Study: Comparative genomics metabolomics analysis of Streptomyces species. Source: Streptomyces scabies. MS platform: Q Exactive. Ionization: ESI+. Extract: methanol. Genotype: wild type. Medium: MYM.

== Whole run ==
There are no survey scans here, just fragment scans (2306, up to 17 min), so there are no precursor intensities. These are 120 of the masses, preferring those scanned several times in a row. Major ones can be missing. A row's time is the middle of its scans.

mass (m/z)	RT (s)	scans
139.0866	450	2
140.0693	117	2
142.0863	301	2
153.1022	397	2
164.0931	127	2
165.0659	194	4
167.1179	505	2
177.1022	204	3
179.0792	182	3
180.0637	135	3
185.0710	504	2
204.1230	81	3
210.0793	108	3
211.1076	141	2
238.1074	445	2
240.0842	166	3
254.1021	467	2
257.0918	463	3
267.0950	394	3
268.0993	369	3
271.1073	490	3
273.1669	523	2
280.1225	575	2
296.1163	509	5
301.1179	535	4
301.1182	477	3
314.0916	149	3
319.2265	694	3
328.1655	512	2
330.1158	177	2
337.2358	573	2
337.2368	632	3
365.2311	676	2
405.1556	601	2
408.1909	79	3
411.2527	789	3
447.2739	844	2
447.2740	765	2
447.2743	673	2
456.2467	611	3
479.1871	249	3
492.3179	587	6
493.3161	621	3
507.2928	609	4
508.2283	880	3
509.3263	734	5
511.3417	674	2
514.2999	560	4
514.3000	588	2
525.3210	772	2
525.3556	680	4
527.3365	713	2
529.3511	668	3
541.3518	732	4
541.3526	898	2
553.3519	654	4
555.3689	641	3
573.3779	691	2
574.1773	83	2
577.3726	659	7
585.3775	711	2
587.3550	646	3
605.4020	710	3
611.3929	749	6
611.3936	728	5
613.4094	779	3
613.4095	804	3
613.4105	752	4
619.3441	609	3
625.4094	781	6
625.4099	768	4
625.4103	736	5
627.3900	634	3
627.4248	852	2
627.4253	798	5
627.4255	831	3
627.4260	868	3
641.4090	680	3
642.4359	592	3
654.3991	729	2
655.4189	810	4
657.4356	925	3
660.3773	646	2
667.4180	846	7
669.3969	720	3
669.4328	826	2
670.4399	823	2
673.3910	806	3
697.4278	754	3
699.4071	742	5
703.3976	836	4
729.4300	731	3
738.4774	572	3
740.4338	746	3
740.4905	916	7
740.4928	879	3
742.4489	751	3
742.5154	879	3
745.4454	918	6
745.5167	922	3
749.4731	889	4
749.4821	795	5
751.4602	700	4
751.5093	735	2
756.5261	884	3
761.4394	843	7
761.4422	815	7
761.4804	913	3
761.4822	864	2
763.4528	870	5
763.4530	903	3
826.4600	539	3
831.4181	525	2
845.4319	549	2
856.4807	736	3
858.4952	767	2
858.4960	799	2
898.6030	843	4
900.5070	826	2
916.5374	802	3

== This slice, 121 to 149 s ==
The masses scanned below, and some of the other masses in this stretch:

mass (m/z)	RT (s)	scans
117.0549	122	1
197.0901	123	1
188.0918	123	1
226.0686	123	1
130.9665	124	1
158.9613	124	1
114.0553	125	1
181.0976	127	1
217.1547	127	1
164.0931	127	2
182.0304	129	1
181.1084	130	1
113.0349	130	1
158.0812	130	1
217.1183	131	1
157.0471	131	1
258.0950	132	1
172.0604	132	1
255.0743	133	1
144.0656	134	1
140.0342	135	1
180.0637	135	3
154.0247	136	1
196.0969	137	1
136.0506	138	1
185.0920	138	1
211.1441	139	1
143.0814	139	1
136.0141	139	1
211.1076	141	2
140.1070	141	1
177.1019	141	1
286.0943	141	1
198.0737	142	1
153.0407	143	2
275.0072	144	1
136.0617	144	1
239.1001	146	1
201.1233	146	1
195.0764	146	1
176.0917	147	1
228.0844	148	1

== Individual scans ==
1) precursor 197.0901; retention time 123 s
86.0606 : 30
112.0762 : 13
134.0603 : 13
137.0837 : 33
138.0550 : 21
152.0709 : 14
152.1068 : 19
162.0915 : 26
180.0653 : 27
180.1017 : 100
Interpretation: Low-mass fragments fit 112.0762 C6H10NO+, 86.0606 C4H8NO+.

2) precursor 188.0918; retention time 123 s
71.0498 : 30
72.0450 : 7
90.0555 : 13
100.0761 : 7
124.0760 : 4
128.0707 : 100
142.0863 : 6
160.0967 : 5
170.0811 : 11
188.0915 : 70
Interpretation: Likely formula C8H13NO4 ([M+H]+, ion C8H14NO4+).
Peak formulas, by exact mass:
- 71.0498 = C4H7O+
- 72.0450 = C3H6NO+
- 90.0555 = C3H8NO2+
- 100.0761 = C5H10NO+
- 128.0707 = C6H10NO2+
- 142.0863 = C7H12NO2+
- 160.0967 = C7H14NO3+
- 170.0811 = C8H12NO3+
- 188.0915 = precursor

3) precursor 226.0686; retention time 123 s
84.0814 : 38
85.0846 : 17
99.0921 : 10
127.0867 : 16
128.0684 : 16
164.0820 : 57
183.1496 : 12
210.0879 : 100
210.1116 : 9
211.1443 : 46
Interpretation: Ion formula C8H13NNaO5+; adduct and structure open. Another ion of the same compound would help confirm this. Much of the strong signal is not assigned to this ion.

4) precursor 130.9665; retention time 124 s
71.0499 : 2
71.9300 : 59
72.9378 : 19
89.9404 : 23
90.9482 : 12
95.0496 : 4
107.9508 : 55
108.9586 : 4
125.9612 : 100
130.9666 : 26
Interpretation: Reads as inorganic or metal-containing ion.

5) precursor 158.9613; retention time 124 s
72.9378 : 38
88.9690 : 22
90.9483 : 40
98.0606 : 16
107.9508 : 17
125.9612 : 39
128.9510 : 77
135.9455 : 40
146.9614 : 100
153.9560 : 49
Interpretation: Reads as salt cluster ion.

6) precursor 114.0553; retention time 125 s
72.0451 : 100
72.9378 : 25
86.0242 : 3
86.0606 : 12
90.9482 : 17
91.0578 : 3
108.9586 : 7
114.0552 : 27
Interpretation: Likely formula C5H7NO2 ([M+H]+, ion C5H8NO2+).
Peak formulas, by exact mass:
- 72.0451 = C3H6NO+
- 86.0606 = C4H8NO+
- 114.0552 = precursor

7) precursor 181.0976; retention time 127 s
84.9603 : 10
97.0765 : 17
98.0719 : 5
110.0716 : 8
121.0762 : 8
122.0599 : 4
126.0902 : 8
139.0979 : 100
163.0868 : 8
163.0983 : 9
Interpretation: Ion formula C9H13N2O2+; adduct and structure open. A better scan would help confirm this.

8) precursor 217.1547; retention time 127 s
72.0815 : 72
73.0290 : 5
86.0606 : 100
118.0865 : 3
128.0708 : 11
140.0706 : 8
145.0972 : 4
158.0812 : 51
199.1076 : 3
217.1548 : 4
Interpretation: Likely formula C10H20N2O3 ([M+H]+, ion C10H21N2O3+).
Peak formulas, by exact mass:
- 72.0815 = C4H10N+
- 73.0290 = C3H5O2+
- 86.0606 = C4H8NO+
- 128.0708 = C6H10NO2+
- 140.0706 = C7H10NO2+
- 158.0812 = C7H12NO3+
- 217.1548 = precursor

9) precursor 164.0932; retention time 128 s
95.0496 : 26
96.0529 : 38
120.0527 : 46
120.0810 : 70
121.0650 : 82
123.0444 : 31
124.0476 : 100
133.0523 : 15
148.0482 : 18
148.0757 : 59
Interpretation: Ion formula C7H10N5+; adduct and structure open. A better scan would help confirm this. Much of the strong signal is not assigned to this ion.

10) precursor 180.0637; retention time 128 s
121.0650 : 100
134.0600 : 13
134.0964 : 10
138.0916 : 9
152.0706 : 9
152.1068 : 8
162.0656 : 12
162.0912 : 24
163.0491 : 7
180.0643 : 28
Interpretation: Low-mass fragments fit 152.0706 C8H10NO2+, 134.0600 C8H8NO+.

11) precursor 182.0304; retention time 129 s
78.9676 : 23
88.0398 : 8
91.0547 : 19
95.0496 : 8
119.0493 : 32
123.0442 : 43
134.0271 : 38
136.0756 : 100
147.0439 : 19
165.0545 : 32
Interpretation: Losses from the precursor: CH4S to 134.0271.

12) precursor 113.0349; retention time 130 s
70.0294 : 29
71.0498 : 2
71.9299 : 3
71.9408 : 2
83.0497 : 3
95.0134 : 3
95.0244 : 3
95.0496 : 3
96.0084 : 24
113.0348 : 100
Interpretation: Likely Uracil, O=c1cc[nH]c(=O)[nH]1 (C4H4N2O2, [M+H]+). A better scan would help confirm this.
Peak formulas, by exact mass:
- 70.0294 = C3H4NO+
- 95.0244 = C4H3N2O+
- 96.0084 = C4H2NO2+
- 113.0348 = precursor
Candidates for C4H4N2O2 [M+H]+, with the chance of each:
- Uracil, O=c1cc[nH]c(=O)[nH]1: 0.79
- not listed: 0.21

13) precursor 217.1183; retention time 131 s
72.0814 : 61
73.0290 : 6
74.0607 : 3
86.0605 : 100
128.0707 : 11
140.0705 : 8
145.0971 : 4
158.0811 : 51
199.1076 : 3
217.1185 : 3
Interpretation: Likely formula C9H16N2O4 ([M+H]+, ion C9H17N2O4+).
Peak formulas, by exact mass:
- 72.0814 = C4H10N+
- 73.0290 = C3H5O2+
- 86.0605 = C4H8NO+
- 128.0707 = C6H10NO2+
- 140.0705 = C7H10NO2+
- 158.0811 = C7H12NO3+
- 217.1185 = precursor
Candidates for C9H16N2O4 [M+H]+, with the chance of each:
- CC(=O)NCCCC(=O)NC(C)C(=O)O (in silico): 0.16
- not listed: 0.84

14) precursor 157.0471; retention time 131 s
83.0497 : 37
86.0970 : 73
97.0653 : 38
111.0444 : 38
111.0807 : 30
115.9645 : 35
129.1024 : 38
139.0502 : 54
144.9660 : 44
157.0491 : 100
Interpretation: Unassigned.

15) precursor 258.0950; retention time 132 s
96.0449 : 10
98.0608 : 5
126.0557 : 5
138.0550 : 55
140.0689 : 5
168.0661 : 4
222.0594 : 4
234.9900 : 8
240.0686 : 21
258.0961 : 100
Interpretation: Ion formula probably C9H17NNaO6+. Another ion of the same compound would help confirm this.
Peak formulas, by exact mass:
- 96.0449 = C5H6NO+
- 98.0608 = C5H8NO+
- 126.0557 = C6H8NO2+
- 138.0550 = C7H8NO2+
- 140.0689 = C5H11NNaO2+
- 168.0661 = C8H10NO3+
- 258.0961 = precursor

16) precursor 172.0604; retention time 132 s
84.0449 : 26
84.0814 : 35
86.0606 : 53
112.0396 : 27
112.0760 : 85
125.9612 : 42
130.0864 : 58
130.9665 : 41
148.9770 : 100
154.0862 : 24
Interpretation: Ion formula probably C7H10NO4+.
Peak formulas, by exact mass:
- 84.0449 = C4H6NO+
- 84.0814 = C5H10N+
- 86.0606 = C4H8NO+
- 112.0396 = C5H6NO2+

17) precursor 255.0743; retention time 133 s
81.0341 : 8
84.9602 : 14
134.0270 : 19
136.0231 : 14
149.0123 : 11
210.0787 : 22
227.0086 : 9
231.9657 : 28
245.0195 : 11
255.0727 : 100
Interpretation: Comes out with scan 13, and together they fit one molecule, C9H16N2O4, as [M+H]+ there and [M+K]+ here. From this scan alone: No confident match or formula.

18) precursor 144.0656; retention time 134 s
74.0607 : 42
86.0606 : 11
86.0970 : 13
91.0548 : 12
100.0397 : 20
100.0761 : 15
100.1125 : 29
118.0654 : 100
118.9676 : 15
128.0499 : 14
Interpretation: Ion formula C6H10NO3+; adduct and structure open. A better scan would help confirm this. Much of the strong signal is not assigned to this ion.

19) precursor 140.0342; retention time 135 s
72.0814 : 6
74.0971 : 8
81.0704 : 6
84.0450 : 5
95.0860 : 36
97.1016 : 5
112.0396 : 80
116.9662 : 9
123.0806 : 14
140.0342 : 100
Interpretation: Likely formula C6H5NO3 ([M+H]+, ion C6H6NO3+).
Peak formulas, by exact mass:
- 84.0450 = C4H6NO+
- 112.0396 = C5H6NO2+
- 140.0342 = precursor

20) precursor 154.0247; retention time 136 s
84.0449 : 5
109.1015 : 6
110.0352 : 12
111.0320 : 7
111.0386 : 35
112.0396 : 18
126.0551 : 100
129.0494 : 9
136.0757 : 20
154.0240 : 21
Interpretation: Ion formula probably C5H4N3O3+. This spectrum alone may not be enough to confirm it. Much of the strong signal is not assigned to this ion.

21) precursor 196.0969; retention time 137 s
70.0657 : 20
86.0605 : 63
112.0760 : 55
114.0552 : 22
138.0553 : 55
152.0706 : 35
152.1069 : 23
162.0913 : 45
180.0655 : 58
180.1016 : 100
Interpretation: Likely formula C10H13NO3 ([M+H]+, ion C10H14NO3+).
Peak formulas, by exact mass:
- 70.0657 = C4H8N+
- 86.0605 = C4H8NO+
- 112.0760 = C6H10NO+
- 114.0552 = C5H8NO2+
- 138.0553 = C7H8NO2+
- 152.0706 = C8H10NO2+
- 152.1069 = C9H14NO+
- 180.0655 = C9H10NO3+

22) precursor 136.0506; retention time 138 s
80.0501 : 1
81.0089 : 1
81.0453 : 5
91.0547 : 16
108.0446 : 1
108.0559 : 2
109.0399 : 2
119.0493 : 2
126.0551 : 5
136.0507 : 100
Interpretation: Likely formula C6H5N3O ([M+H]+, ion C6H6N3O+).

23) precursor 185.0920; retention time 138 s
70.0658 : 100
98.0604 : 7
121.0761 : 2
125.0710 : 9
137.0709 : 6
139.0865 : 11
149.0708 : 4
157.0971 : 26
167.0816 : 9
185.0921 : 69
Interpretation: Likely formula C8H12N2O3 ([M+H]+, ion C8H13N2O3+).
Peak formulas, by exact mass:
- 70.0658 = C4H8N+
- 98.0604 = C5H8NO+
- 125.0710 = C6H9N2O+
- 137.0709 = C7H9N2O+
- 139.0865 = C7H11N2O+
- 149.0708 = C8H9N2O+
- 157.0971 = C7H13N2O2+
- 167.0816 = C8H11N2O2+
- 185.0921 = precursor
Candidates for C8H12N2O3 [M+H]+, with the chance of each:
- O=C1NC(CO)C(=O)N2CCCC12: 0.17
- not listed: 0.83

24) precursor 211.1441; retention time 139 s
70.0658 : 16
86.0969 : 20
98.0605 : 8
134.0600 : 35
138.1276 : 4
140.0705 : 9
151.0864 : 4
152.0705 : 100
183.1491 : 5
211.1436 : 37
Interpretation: Ion formula C11H19N2O2+; adduct and structure open.
Peak formulas, by exact mass:
- 70.0658 = C4H8N+
- 86.0969 = C5H12N+
- 98.0605 = C5H8NO+
- 134.0600 = C8H8NO+
- 138.1276 = C9H16N+
- 140.0705 = C7H10NO2+
- 151.0864 = C8H11N2O+
- 152.0705 = C8H10NO2+
- 183.1491 = C10H19N2O+
- 211.1436 = precursor

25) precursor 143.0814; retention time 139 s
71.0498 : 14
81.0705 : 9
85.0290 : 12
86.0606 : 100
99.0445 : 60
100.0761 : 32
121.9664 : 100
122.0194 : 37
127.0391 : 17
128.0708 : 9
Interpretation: Ion formula C6H11N2O2+; adduct and structure open.
Peak formulas, by exact mass:
- 71.0498 = C4H7O+
- 85.0290 = C4H5O2+
- 86.0606 = C4H8NO+
- 99.0445 = C5H7O2+
- 100.0761 = C5H10NO+

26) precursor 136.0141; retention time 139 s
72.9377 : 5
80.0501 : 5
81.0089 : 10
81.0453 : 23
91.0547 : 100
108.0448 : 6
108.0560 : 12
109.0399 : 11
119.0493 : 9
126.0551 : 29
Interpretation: Ion formula probably C5H2N3O2+. Another ion of the same compound would help confirm this.

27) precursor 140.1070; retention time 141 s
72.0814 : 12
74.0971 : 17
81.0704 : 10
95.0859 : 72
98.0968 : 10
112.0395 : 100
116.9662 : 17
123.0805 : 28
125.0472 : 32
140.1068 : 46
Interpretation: Likely formula C8H13NO ([M+H]+, ion C8H14NO+).
Peak formulas, by exact mass:
- 72.0814 = C4H10N+
- 74.0971 = C4H12N+
- 81.0704 = C6H9+
- 95.0859 = C7H11+
- 98.0968 = C6H12N+
- 123.0805 = C8H11O+
- 140.1068 = precursor

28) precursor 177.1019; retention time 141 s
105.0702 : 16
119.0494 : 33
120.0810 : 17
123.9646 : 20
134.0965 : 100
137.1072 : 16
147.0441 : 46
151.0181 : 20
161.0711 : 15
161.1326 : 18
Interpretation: Likely formula C10H12N2O ([M+H]+, ion C10H13N2O+). A better scan would help confirm this.
Peak formulas, by exact mass:
- 105.0702 = C8H9+
- 119.0494 = C8H7O+
- 120.0810 = C8H10N+
- 134.0965 = C9H12N+
- 161.0711 = C9H9N2O+

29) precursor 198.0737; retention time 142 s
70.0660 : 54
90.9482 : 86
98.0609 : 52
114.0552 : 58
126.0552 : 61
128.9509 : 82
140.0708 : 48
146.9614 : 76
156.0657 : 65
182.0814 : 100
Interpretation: Ion formula probably C7H13NNaO4+. A better scan would help confirm this.

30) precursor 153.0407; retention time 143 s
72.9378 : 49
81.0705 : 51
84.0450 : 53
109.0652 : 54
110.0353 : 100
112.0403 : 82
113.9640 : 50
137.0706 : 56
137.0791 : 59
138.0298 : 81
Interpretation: Likely formula C5H4N4O2 ([M+H]+, ion C5H5N4O2+). Much of the strong signal is not assigned to this ion.

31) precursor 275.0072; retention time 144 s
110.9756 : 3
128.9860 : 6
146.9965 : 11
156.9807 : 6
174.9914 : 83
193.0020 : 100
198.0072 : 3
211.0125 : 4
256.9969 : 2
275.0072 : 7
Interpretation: Reads as metal adduct ion.

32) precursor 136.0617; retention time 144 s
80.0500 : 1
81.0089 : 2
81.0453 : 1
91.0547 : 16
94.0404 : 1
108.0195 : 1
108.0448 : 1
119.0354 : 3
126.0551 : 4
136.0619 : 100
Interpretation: Ion formula C5H6N5+; adduct and structure open.

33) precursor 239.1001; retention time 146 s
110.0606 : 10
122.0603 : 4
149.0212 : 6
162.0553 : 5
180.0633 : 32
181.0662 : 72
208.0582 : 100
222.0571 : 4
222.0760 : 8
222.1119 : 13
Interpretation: Likely formula C9H16N2O4 ([M+Na]+, ion C9H16N2NaO4+). Another ion of the same compound would help confirm this.
Peak formulas, by exact mass:
- 110.0606 = C6H8NO+
- 122.0603 = C7H8NO+
- 149.0212 = C6H6NaO3+
- 162.0553 = C9H8NO2+
- 180.0633 = C7H11NNaO3+
- 208.0582 = C8H11NNaO4+

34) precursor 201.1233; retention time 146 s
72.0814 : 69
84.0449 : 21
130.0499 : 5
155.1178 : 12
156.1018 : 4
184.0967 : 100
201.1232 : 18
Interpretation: Likely formula C9H16N2O3 ([M+H]+, ion C9H17N2O3+).
Peak formulas, by exact mass:
- 72.0814 = C4H10N+
- 84.0449 = C4H6NO+
- 130.0499 = C5H8NO3+
- 155.1178 = C8H15N2O+
- 184.0967 = C9H14NO3+
- 201.1232 = precursor
Candidates for C9H16N2O3 [M+H]+, with the chance of each:
- 2-amino-5-oxo-5-pyrrolidin-1-ylpentanoic acid, NC(CCC(=O)N1CCCC1)C(=O)O (in silico): 0.19
- not listed: 0.81

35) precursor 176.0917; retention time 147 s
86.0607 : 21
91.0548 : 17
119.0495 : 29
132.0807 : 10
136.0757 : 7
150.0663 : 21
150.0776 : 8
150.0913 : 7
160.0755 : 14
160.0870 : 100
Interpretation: Ion formula probably C7H14NO4+. Much of the strong signal is not assigned to this ion.

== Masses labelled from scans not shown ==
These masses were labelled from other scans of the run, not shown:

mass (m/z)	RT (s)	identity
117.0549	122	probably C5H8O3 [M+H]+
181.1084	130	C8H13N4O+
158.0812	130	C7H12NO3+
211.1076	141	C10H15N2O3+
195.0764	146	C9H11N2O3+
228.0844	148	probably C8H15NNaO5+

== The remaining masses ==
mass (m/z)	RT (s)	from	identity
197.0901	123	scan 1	no label
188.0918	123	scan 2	probably C8H13NO4 [M+H]+
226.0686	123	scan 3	probably C8H13NNaO5+ (the spectrum may be mixed)
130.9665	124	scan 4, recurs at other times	probably an inorganic or metal-containing ion (perhaps background, or a peak's tail)
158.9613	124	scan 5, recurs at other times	probably a salt cluster ion (perhaps background, or a peak's tail)
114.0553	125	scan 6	probably C5H7NO2 [M+H]+
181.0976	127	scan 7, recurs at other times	probably C9H13N2O2+ (perhaps background, or a peak's tail)
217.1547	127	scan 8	probably C10H20N2O3 [M+H]+
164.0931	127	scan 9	probably C7H10N5+ (the spectrum may be mixed)
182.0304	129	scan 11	no label
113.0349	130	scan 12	likely Uracil, C4H4N2O2 [M+H]+
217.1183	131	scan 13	probably C9H16N2O4 [M+H]+
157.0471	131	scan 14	no label
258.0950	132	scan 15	tentatively C9H17NNaO6+
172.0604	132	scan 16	tentatively C7H10NO4+
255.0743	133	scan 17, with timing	probably [M+K]+ of the molecule that gives 217.1183 (C9H16N2O4)
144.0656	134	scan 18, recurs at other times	probably C6H10NO3+ (the spectrum may be mixed) (perhaps background, or a peak's tail)
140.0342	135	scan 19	probably C6H5NO3 [M+H]+
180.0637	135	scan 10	no label
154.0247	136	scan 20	tentatively C5H4N3O3+ (the spectrum may be mixed)
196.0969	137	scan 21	probably C10H13NO3 [M+H]+
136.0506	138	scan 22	probably C6H5N3O [M+H]+
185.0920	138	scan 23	probably C8H12N2O3 [M+H]+
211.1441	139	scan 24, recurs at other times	C11H19N2O2+ (perhaps background, or a peak's tail)
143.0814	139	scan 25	C6H11N2O2+
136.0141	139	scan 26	tentatively C5H2N3O2+
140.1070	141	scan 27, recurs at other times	probably C8H13NO [M+H]+ (perhaps background, or a peak's tail)
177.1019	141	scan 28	probably C10H12N2O [M+H]+
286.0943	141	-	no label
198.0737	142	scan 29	tentatively C7H13NNaO4+
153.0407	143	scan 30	probably C5H4N4O2 [M+H]+ (the spectrum may be mixed)
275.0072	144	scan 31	probably a metal adduct ion
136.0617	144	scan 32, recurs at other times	probably C5H6N5+ (perhaps background, or a peak's tail)
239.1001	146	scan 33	probably C9H16N2O4 [M+Na]+
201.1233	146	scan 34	probably C9H16N2O3 [M+H]+
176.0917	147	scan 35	tentatively C7H14NO4+ (the spectrum may be mixed)

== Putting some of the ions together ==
- At 131 s, 2 masses probably come from one molecule, C9H16N2O4: 217.1183 [M+H]+ and 255.0743 [M+K]+.